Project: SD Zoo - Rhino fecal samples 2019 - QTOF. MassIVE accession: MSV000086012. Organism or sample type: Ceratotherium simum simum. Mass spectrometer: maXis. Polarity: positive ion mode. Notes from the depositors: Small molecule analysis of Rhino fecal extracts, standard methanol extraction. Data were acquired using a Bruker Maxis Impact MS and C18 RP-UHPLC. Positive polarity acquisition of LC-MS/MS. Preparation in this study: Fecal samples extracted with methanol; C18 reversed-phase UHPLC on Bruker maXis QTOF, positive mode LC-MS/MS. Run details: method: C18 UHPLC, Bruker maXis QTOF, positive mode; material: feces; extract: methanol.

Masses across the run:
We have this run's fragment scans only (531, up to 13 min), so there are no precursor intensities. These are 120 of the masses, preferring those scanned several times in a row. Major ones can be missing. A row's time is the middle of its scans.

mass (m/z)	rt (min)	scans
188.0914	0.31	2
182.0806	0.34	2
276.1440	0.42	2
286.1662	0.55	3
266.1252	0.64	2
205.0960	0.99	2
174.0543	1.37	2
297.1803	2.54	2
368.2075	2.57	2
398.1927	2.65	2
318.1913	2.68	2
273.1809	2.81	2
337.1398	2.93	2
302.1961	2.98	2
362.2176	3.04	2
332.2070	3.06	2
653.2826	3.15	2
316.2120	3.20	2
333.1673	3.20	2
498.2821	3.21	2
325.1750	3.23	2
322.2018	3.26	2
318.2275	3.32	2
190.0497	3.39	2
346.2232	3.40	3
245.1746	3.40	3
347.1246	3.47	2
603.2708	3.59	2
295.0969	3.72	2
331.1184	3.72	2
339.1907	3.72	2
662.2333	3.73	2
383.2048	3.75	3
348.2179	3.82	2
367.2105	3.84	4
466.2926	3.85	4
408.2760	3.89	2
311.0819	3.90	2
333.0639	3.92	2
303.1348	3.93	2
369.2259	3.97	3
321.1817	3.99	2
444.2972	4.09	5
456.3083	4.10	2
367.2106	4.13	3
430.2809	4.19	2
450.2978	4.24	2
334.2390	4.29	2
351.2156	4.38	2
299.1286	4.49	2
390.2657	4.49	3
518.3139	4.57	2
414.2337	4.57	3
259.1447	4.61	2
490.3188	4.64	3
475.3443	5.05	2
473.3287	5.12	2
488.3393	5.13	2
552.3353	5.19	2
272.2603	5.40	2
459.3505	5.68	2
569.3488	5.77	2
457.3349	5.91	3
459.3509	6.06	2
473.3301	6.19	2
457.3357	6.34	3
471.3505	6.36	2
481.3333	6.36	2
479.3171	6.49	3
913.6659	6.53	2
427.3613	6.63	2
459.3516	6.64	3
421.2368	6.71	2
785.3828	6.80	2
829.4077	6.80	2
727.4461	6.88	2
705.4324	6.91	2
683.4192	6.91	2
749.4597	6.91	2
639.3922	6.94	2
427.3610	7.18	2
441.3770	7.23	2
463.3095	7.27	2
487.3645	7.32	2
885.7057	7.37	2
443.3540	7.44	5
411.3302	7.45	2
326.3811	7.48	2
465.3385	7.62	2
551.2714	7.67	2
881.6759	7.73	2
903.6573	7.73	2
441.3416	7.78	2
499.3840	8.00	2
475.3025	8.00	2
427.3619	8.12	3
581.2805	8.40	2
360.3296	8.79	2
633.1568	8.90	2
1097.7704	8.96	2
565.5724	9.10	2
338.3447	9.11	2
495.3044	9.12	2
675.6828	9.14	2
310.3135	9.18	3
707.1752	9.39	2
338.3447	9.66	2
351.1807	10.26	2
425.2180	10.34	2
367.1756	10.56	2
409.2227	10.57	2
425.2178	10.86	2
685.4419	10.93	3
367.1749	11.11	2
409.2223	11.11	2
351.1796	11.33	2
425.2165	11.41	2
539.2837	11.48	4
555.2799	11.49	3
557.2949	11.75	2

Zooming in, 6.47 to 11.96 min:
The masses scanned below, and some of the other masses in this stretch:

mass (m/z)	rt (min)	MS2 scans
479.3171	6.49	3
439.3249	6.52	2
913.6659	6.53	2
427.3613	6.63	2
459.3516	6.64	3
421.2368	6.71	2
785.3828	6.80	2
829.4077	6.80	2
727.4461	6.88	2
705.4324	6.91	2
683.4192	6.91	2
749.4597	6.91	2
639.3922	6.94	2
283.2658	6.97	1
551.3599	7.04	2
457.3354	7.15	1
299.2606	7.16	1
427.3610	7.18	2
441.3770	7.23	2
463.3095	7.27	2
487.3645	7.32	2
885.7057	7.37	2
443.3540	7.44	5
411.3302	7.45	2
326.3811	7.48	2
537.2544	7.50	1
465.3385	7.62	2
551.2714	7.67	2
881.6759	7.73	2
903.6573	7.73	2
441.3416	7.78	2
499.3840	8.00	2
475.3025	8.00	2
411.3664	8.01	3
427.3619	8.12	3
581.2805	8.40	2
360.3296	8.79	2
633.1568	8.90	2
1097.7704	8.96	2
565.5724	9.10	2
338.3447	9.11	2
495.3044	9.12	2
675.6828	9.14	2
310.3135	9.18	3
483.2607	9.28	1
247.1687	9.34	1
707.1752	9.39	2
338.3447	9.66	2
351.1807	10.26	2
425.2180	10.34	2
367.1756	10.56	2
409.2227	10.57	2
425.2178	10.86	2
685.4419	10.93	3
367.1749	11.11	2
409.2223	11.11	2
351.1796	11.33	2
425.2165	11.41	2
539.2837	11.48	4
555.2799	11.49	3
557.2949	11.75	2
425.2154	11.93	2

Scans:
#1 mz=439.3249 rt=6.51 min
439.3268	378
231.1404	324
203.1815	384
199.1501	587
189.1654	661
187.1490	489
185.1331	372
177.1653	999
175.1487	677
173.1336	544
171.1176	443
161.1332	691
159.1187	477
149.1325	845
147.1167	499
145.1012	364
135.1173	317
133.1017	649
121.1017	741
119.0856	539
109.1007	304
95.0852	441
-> Composition C29H43O3+; not identified further.
Annotated peaks: 203.1815 C15H23+ | 199.1501 C15H19+ | 189.1654 C14H21+ | 187.1490 C14H19+ | 185.1331 C14H17+ | 177.1653 C13H21+ | 175.1487 C13H19+ | 173.1336 C13H17+ | 171.1176 C13H15+ | 161.1332 C12H17+ | 149.1325 C11H17+ | 147.1167 C11H15+ | 145.1012 C11H13+ | 135.1173 C10H15+ | 133.1017 C10H13+ | 121.1017 C9H13+ | 119.0856 C9H11+ | 109.1007 C8H13+ | 95.0852 C7H11+

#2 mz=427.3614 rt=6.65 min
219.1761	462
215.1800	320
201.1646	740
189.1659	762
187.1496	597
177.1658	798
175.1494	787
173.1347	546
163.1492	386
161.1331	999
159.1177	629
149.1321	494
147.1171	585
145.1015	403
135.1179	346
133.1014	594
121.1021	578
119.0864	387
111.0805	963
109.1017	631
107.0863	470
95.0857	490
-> Composition C29H47O2+; not identified further.
Annotated peaks: 219.1761 C15H23O+ | 215.1800 C16H23+ | 201.1646 C15H21+ | 187.1496 C14H19+ | 175.1494 C13H19+ | 163.1492 C12H19+ | 161.1331 C12H17+ | 159.1177 C12H15+ | 149.1321 C11H17+ | 147.1171 C11H15+ | 145.1015 C11H13+ | 135.1179 C10H15+ | 133.1014 C10H13+ | 121.1021 C9H13+ | 119.0864 C9H11+ | 111.0805 C7H11O+ | 109.1017 C8H13+ | 107.0863 C8H11+ | 95.0857 C7H11+

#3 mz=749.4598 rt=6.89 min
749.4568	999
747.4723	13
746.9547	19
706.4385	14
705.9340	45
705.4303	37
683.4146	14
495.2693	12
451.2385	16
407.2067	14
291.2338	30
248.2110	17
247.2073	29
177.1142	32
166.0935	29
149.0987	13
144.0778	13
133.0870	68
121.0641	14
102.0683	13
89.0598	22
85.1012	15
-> Best ion formula, uncertain: C34H69O17+. This scan alone may not settle the call.
Annotated peaks: 749.4568 C34H69O17+ (precursor) | 705.4303 C32H65O16+ (loss of C2H4O) | 683.4146 C33H63O14+ | 407.2067 C22H31O7+ | 291.2338 C19H31O2+ | 247.2073 C17H27O+ | 133.0870 C6H13O3+ | 121.0641 C8H9O+ | 89.0598 C4H9O2+ | 85.1012 C6H13+

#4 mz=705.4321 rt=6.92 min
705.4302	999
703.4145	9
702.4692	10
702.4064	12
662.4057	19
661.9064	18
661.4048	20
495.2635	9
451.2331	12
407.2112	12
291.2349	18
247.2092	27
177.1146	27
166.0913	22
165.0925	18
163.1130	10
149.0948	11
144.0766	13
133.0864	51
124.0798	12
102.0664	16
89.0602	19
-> Best ion formula, uncertain: C32H65O16+. This scan alone may not settle the call.

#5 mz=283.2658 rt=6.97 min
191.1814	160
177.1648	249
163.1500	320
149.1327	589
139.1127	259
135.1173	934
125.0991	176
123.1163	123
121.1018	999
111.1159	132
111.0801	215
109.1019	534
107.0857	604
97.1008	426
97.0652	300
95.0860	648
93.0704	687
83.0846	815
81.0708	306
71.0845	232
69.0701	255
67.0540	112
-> C18H35O2+; most likely C18H34O2 as [M+H]+. No structure assigned.
Annotated peaks: 149.1327 C11H17+ | 139.1127 C9H15O+ | 135.1173 C10H15+ | 123.1163 C9H15+ | 121.1018 C9H13+ | 111.1159 C8H15+ | 111.0801 C7H11O+ | 109.1019 C8H13+ | 107.0857 C8H11+ | 97.1008 C7H13+ | 97.0652 C6H9O+ | 95.0860 C7H11+ | 93.0704 C7H9+ | 83.0846 C6H11+ | 81.0708 C6H9+ | 71.0845 C5H11+ | 69.0701 C5H9+ | 67.0540 C5H7+

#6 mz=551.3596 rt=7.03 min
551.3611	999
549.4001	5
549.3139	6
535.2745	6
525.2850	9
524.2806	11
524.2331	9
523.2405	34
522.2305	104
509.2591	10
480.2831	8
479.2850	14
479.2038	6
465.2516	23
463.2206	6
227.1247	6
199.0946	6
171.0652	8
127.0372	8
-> Best ion formula, uncertain: C29H52NaO8+. This scan alone may not settle the call.

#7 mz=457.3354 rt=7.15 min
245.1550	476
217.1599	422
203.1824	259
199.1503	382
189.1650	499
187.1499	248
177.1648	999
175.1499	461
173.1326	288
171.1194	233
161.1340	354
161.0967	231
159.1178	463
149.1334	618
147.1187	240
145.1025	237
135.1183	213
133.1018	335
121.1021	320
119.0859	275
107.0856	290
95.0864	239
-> C29H45O4+; most likely C29H44O4 as [M+H]+. No structure assigned.
Annotated peaks: 245.1550 C16H21O2+ | 217.1599 C15H21O+ | 189.1650 C14H21+ | 187.1499 C14H19+ | 177.1648 C13H21+ | 173.1326 C13H17+ | 161.1340 C12H17+ | 161.0967 C11H13O+ | 159.1178 C12H15+ | 149.1334 C11H17+ | 145.1025 C11H13+ | 135.1183 C10H15+ | 133.1018 C10H13+ | 121.1021 C9H13+ | 119.0859 C9H11+ | 107.0856 C8H11+ | 95.0864 C7H11+

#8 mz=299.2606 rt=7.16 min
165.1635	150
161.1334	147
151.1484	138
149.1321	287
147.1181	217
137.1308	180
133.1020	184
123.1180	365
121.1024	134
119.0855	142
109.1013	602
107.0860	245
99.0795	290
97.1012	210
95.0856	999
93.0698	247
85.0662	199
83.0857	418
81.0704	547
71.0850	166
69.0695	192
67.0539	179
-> C18H35O3+; most likely C18H34O3 as [M+H]+. No structure assigned. Class: Fatty Acyls.
Annotated peaks: 165.1635 C12H21+ | 161.1334 C12H17+ | 151.1484 C11H19+ | 149.1321 C11H17+ | 147.1181 C11H15+ | 137.1308 C10H17+ | 133.1020 C10H13+ | 123.1180 C9H15+ | 121.1024 C9H13+ | 119.0855 C9H11+ | 109.1013 C8H13+ | 107.0860 C8H11+ | 99.0795 C6H11O+ | 97.1012 C7H13+ | 95.0856 C7H11+ | 93.0698 C7H9+ | 85.0662 C5H9O+ | 83.0857 C6H11+ | 81.0704 C6H9+ | 71.0850 C5H11+ | 69.0695 C5H9+ | 67.0539 C5H7+
Chance of each structure for C18H34O3 [M+H]+: 9-Oxooctadecanoic acid, CCCCCCCCCC(=O)CCCCCCCC(=O)O 0.46 | 10-Oxooctadecanoic acid, CCCCCCCCC(=O)CCCCCCCCC(=O)O 0.05 | FA 18:1+1O, CCCCCCCCC1OC1CCCCCCCC(=O)O 0.04 | none of these 0.45

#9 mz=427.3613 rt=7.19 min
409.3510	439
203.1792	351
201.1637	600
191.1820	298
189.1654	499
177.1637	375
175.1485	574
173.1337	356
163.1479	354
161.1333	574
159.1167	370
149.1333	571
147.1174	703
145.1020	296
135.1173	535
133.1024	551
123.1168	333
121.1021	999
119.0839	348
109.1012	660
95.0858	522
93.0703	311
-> Composition C29H47O2+; not identified further. Class: Prenol lipids.
Annotated peaks: 203.1792 C15H23+ | 201.1637 C15H21+ | 189.1654 C14H21+ | 177.1637 C13H21+ | 175.1485 C13H19+ | 173.1337 C13H17+ | 163.1479 C12H19+ | 161.1333 C12H17+ | 159.1167 C12H15+ | 149.1333 C11H17+ | 147.1174 C11H15+ | 145.1020 C11H13+ | 135.1173 C10H15+ | 133.1024 C10H13+ | 123.1168 C9H15+ | 121.1021 C9H13+ | 119.0839 C9H11+ | 109.1012 C8H13+ | 95.0858 C7H11+ | 93.0703 C7H9+

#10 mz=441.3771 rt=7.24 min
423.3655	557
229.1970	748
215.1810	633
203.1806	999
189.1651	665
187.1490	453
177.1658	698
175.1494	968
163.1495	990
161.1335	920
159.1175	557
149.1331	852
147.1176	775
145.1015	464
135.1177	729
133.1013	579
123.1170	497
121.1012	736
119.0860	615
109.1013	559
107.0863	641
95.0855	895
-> Composition C30H49O2+; not identified further. Class: Prenol lipids.
Annotated peaks: 423.3655 C30H47O+ (loss of H2O) | 229.1970 C17H25+ | 215.1810 C16H23+ | 203.1806 C15H23+ | 189.1651 C14H21+ | 187.1490 C14H19+ | 175.1494 C13H19+ | 163.1495 C12H19+ | 161.1335 C12H17+ | 159.1175 C12H15+ | 149.1331 C11H17+ | 147.1176 C11H15+ | 145.1015 C11H13+ | 135.1177 C10H15+ | 133.1013 C10H13+ | 123.1170 C9H15+ | 121.1012 C9H13+ | 119.0860 C9H11+ | 109.1013 C8H13+ | 107.0863 C8H11+ | 95.0855 C7H11+

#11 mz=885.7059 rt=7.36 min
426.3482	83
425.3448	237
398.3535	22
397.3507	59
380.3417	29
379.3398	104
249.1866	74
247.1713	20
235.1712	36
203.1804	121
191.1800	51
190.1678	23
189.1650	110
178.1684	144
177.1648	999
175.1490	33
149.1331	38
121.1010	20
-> Composition C58H93O6+; not identified further.
Annotated peaks: 425.3448 C29H45O2+ | 249.1866 C16H25O2+ | 203.1804 C15H23+ | 191.1800 C14H23+ | 189.1650 C14H21+ | 177.1648 C13H21+

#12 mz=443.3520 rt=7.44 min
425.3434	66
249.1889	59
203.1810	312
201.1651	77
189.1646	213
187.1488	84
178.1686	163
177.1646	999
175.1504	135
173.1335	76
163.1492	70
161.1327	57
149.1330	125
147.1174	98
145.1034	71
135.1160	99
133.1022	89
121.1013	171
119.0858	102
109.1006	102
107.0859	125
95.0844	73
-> C29H47O3+; most likely C29H46O3 as [M+H]+. No structure assigned. Class: Prenol lipids.
Annotated peaks: 425.3434 C29H45O2+ (loss of H2O) | 203.1810 C15H23+ | 201.1651 C15H21+ | 189.1646 C14H21+ | 187.1488 C14H19+ | 177.1646 C13H21+ | 173.1335 C13H17+ | 163.1492 C12H19+ | 161.1327 C12H17+ | 149.1330 C11H17+ | 147.1174 C11H15+ | 135.1160 C10H15+ | 133.1022 C10H13+ | 121.1013 C9H13+ | 119.0858 C9H11+ | 109.1006 C8H13+ | 107.0859 C8H11+ | 95.0844 C7H11+

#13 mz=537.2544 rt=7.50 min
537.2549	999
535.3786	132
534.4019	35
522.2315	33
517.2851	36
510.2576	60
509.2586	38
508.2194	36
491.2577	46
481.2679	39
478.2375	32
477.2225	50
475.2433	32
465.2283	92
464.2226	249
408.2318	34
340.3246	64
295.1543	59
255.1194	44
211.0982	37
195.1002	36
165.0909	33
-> Best ion formula, uncertain: C32H33N4O4+. This scan alone may not settle the call.
Annotated peaks: 537.2549 C32H33N4O4+ (precursor) | 509.2586 C31H33N4O3+ (loss of CO) | 508.2194 C31H30N3O4+ (loss of CH3N) | 477.2225 C30H29N4O2+ (loss of C2H4O2) | 475.2433 C31H31N4O+ (loss of CH2O3) | 464.2226 C31H30NO3+ (loss of CH3N3O) | 295.1543 C17H19N4O+ | 255.1194 C20H15+ | 195.1002 C11H15O3+ | 165.0909 C10H13O2+

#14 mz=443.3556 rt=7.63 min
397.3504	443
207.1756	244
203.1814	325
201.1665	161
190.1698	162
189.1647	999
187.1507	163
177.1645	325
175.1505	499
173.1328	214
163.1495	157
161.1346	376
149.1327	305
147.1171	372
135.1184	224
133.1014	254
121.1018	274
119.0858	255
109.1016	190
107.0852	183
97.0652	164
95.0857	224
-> Composition C29H47O3+; not identified further.
Annotated peaks: 397.3504 C28H45O+ (loss of CH2O2) | 207.1756 C14H23O+ | 203.1814 C15H23+ | 189.1647 C14H21+ | 177.1645 C13H21+ | 173.1328 C13H17+ | 163.1495 C12H19+ | 149.1327 C11H17+ | 147.1171 C11H15+ | 135.1184 C10H15+ | 133.1014 C10H13+ | 121.1018 C9H13+ | 119.0858 C9H11+ | 109.1016 C8H13+ | 107.0852 C8H11+ | 97.0652 C6H9O+ | 95.0857 C7H11+
Chance of each structure for C29H46O3 [M+H]+: CC(=O)C1CCC2(C=O)CCC3(C)C(CCC4C5(C)CCC(O)C(C)(C)C5CCC43C)C12 0.19 | C=C(C)C1CCC2(C(=O)O)CCC3C(CCC4C3(C)CCC3C(C)(C)C(O)CCC34C)C12 0.08 | none of these 0.73

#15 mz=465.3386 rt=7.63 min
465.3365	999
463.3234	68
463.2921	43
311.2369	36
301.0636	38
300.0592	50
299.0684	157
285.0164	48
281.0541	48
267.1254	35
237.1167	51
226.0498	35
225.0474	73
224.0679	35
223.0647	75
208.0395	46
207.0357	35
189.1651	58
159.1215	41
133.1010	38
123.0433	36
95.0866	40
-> Best ion formula, uncertain: C28H49O3S+. This scan alone may not settle the call.

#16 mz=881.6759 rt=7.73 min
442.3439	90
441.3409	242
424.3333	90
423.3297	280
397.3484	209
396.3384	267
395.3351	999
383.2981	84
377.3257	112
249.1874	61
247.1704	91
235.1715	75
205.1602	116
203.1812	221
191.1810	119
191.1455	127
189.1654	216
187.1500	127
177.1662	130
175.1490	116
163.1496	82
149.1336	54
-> Best ion formula, uncertain: C58H89O6+.

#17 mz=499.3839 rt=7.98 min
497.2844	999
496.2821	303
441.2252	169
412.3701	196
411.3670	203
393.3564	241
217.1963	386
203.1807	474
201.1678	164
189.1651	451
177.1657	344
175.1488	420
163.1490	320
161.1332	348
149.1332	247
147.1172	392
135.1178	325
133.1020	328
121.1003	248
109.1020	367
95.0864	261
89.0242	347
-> Composition C32H51O4+; not identified further.
Annotated peaks: 217.1963 C16H25+ | 203.1807 C15H23+ | 189.1651 C14H21+ | 175.1488 C13H19+ | 163.1490 C12H19+ | 161.1332 C12H17+ | 149.1332 C11H17+ | 147.1172 C11H15+ | 135.1178 C10H15+ | 133.1020 C10H13+ | 121.1003 C9H13+ | 109.1020 C8H13+ | 95.0864 C7H11+ | 89.0242 C3H5O3+

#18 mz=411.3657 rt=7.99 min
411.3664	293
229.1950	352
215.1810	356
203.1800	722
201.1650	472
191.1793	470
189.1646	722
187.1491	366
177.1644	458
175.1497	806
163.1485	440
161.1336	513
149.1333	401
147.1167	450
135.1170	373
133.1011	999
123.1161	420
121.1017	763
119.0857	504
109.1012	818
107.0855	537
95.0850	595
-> Best ion formula, uncertain: C29H47O+. This scan alone may not settle the call.
Annotated peaks: 229.1950 C17H25+ | 215.1810 C16H23+ | 203.1800 C15H23+ | 201.1650 C15H21+ | 191.1793 C14H23+ | 189.1646 C14H21+ | 187.1491 C14H19+ | 177.1644 C13H21+ | 175.1497 C13H19+ | 163.1485 C12H19+ | 161.1336 C12H17+ | 149.1333 C11H17+ | 147.1167 C11H15+ | 135.1170 C10H15+ | 133.1011 C10H13+ | 123.1161 C9H15+ | 121.1017 C9H13+ | 119.0857 C9H11+ | 109.1012 C8H13+ | 107.0855 C8H11+ | 95.0850 C7H11+

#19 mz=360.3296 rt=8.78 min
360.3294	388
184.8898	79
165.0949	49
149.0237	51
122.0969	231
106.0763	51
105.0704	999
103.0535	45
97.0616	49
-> C24H42NO+; most likely C24H41NO as [M+H]+. No structure assigned.
Annotated peaks: 360.3294 C24H42NO+ (precursor) | 122.0969 C8H12N+ | 105.0704 C8H9+ | 103.0535 C8H7+

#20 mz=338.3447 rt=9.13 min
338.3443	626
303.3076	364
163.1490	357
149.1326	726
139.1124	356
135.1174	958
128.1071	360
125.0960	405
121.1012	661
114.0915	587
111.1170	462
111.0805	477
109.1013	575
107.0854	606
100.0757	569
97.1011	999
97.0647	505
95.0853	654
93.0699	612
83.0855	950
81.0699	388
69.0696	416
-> Tentatively the lipid FA 22:1 amide (C22H43NO, [M+H]+).
Annotated peaks: 338.3443 C22H44NO+ (precursor) | 303.3076 C22H39+ (loss of H2O + NH3) | 163.1490 C12H19+ | 149.1326 C11H17+ | 139.1124 C9H15O+ | 135.1174 C10H15+ | 128.1071 C7H14NO+ | 125.0960 C8H13O+ | 121.1012 C9H13+ | 114.0915 C6H12NO+ | 111.1170 C8H15+ | 111.0805 C7H11O+ | 109.1013 C8H13+ | 107.0854 C8H11+ | 100.0757 C5H10NO+ | 97.1011 C7H13+ | 97.0647 C6H9O+ | 95.0853 C7H11+ | 93.0699 C7H9+ | 83.0855 C6H11+ | 81.0699 C6H9+ | 69.0696 C5H9+

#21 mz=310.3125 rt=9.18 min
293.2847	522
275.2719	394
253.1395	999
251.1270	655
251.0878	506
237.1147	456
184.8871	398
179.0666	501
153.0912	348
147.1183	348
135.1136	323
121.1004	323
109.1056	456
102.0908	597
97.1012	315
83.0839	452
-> Best ion formula, uncertain: C20H40NO+. This scan alone may not settle the call. Much of the strong signal is not assigned to this ion.

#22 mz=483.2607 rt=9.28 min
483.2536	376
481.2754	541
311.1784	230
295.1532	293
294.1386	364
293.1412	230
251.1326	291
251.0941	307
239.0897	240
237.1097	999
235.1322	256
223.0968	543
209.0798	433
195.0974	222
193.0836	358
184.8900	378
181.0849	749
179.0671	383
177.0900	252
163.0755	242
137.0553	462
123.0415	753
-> Best ion formula, uncertain: C23H40NaO9+. This scan alone may not settle the call.
Annotated peaks: 483.2536 C23H40NaO9+ (precursor) | 223.0968 C12H15O4+ | 195.0974 C9H16NaO3+ | 179.0671 C8H12NaO3+ | 163.0755 C10H11O2+ | 137.0553 C6H10NaO2+ | 123.0415 C5H8NaO2+

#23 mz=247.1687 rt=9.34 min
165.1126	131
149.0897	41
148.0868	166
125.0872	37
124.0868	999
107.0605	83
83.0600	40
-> Best ion formula, uncertain: C12H19N6+.
Annotated peaks: 165.1126 C8H13N4+ (loss of C4H6N2) | 148.0868 C8H10N3+ (loss of C4H9N3) | 124.0868 C6H10N3+ | 107.0605 C6H7N2+

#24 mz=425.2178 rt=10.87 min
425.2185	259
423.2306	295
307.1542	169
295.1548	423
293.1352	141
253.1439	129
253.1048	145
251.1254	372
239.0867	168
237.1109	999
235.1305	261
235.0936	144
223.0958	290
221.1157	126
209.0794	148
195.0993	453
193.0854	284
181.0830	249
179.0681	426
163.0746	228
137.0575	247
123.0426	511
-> C20H34NaO8+; most likely C20H34O8 as [M+Na]+. No structure assigned.
Annotated peaks: 425.2185 C20H34NaO8+ (precursor) | 295.1548 C16H23O5+ | 293.1352 C14H22NaO5+ | 253.1439 C14H21O4+ | 239.0867 C10H16NaO5+ | 235.0936 C11H16NaO4+ | 181.0830 C8H14NaO3+ | 163.0746 C10H11O2+ | 137.0575 C6H10NaO2+

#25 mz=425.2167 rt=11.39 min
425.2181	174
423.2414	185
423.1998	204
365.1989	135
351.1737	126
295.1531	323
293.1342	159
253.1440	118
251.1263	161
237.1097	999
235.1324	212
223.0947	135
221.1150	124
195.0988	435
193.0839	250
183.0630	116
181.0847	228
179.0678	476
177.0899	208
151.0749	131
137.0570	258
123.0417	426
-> C20H34NaO8+; most likely C20H34O8 as [M+Na]+. No structure assigned.
Annotated peaks: 425.2181 C20H34NaO8+ (precursor) | 365.1989 C20H29O6+ | 351.1737 C17H28NaO6+ (loss of C3H6O2) | 293.1342 C14H22NaO5+ | 253.1440 C14H21O4+ | 195.0988 C9H16NaO3+ | 151.0749 C9H11O2+ | 137.0570 C6H10NaO2+ | 123.0417 C5H8NaO2+

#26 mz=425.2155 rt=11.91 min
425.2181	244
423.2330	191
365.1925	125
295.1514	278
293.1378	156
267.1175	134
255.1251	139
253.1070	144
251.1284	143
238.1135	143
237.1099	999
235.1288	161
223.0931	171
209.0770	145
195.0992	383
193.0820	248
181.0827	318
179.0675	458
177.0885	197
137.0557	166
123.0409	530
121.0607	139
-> C20H34NaO8+; most likely C20H34O8 as [M+Na]+. No structure assigned.
Annotated peaks: 425.2181 C20H34NaO8+ (precursor) | 365.1925 C18H30NaO6+ (loss of C2H4O2) | 293.1378 C14H22NaO5+ | 267.1175 C12H20NaO5+ | 255.1251 C13H19O5+ | 251.1284 C14H19O4+ | 235.1288 C12H20NaO3+ | 223.0931 C10H16NaO4+ | 209.0770 C9H14NaO4+ | 193.0820 C9H14NaO3+ | 181.0827 C8H14NaO3+ | 179.0675 C8H12NaO3+ | 177.0885 C9H14NaO2+ | 137.0557 C6H10NaO2+ | 123.0409 C5H8NaO2+ | 121.0607 C6H10NaO+

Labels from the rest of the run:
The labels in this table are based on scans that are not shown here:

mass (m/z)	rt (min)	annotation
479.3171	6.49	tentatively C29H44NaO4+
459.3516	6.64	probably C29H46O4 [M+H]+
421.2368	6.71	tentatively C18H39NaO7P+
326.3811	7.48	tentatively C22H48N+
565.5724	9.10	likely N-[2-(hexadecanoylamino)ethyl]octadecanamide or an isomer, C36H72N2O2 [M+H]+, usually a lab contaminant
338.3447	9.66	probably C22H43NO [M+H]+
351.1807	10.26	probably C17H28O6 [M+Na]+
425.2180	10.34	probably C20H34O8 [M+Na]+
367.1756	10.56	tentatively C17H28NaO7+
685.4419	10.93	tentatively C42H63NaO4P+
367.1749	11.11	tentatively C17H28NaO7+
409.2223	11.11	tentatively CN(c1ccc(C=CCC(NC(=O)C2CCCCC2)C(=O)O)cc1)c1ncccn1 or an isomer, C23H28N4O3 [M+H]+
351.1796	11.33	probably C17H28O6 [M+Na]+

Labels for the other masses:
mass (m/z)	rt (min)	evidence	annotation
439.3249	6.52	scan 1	C29H43O3+
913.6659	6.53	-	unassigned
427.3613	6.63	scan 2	C29H47O2+
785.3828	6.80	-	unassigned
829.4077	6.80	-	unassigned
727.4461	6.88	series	likely an ethoxylated polymer, in a series with steps of C2H4O
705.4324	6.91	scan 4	tentatively C32H65O16+, in a PEG-type series, so probably a contaminant
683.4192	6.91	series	likely an ethoxylated polymer, in a series with steps of C2H4O
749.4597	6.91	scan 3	tentatively C34H69O17+, in a PEG-type series, so probably a contaminant
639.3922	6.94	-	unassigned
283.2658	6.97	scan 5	probably C18H34O2 [M+H]+
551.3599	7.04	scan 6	tentatively C29H52NaO8+
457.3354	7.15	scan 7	probably C29H44O4 [M+H]+
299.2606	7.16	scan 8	probably C18H34O3 [M+H]+
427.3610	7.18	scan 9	C29H47O2+
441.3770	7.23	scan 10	C30H49O2+
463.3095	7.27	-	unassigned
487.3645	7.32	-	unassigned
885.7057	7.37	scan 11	C58H93O6+
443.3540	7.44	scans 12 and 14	probably C29H46O3 [M+H]+
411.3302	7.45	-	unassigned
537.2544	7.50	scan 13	tentatively C32H33N4O4+
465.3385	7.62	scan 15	tentatively C28H49O3S+
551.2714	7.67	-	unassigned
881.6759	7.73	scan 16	tentatively C58H89O6+
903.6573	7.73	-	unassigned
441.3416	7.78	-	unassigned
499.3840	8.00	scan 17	C32H51O4+
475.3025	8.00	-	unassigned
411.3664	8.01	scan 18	tentatively C29H47O+
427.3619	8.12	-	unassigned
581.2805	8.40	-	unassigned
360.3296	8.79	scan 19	probably C24H41NO [M+H]+
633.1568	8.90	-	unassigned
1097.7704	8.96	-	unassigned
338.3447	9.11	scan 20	tentatively FA 22:1 amide, C22H43NO [M+H]+, usually a lab contaminant
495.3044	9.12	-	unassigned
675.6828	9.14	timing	probably [2M+H]+ of the molecule that gives 338.3447 (tentatively FA 22:1 amide), usually a lab contaminant
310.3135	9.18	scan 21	tentatively C20H40NO+ (the spectrum may be mixed)
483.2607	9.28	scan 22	tentatively C23H40NaO9+
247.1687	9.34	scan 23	tentatively C12H19N6+
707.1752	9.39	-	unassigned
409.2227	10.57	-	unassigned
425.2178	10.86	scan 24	probably C20H34O8 [M+Na]+
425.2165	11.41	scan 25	probably C20H34O8 [M+Na]+
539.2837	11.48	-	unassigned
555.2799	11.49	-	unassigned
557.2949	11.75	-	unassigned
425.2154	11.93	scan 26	probably C20H34O8 [M+Na]+

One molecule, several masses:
- At 9.11 min, 2 masses probably come from one molecule, tentatively FA 22:1 amide (C22H43NO), usually a lab contaminant: 338.3447 [M+H]+ and 675.6828 [2M+H]+.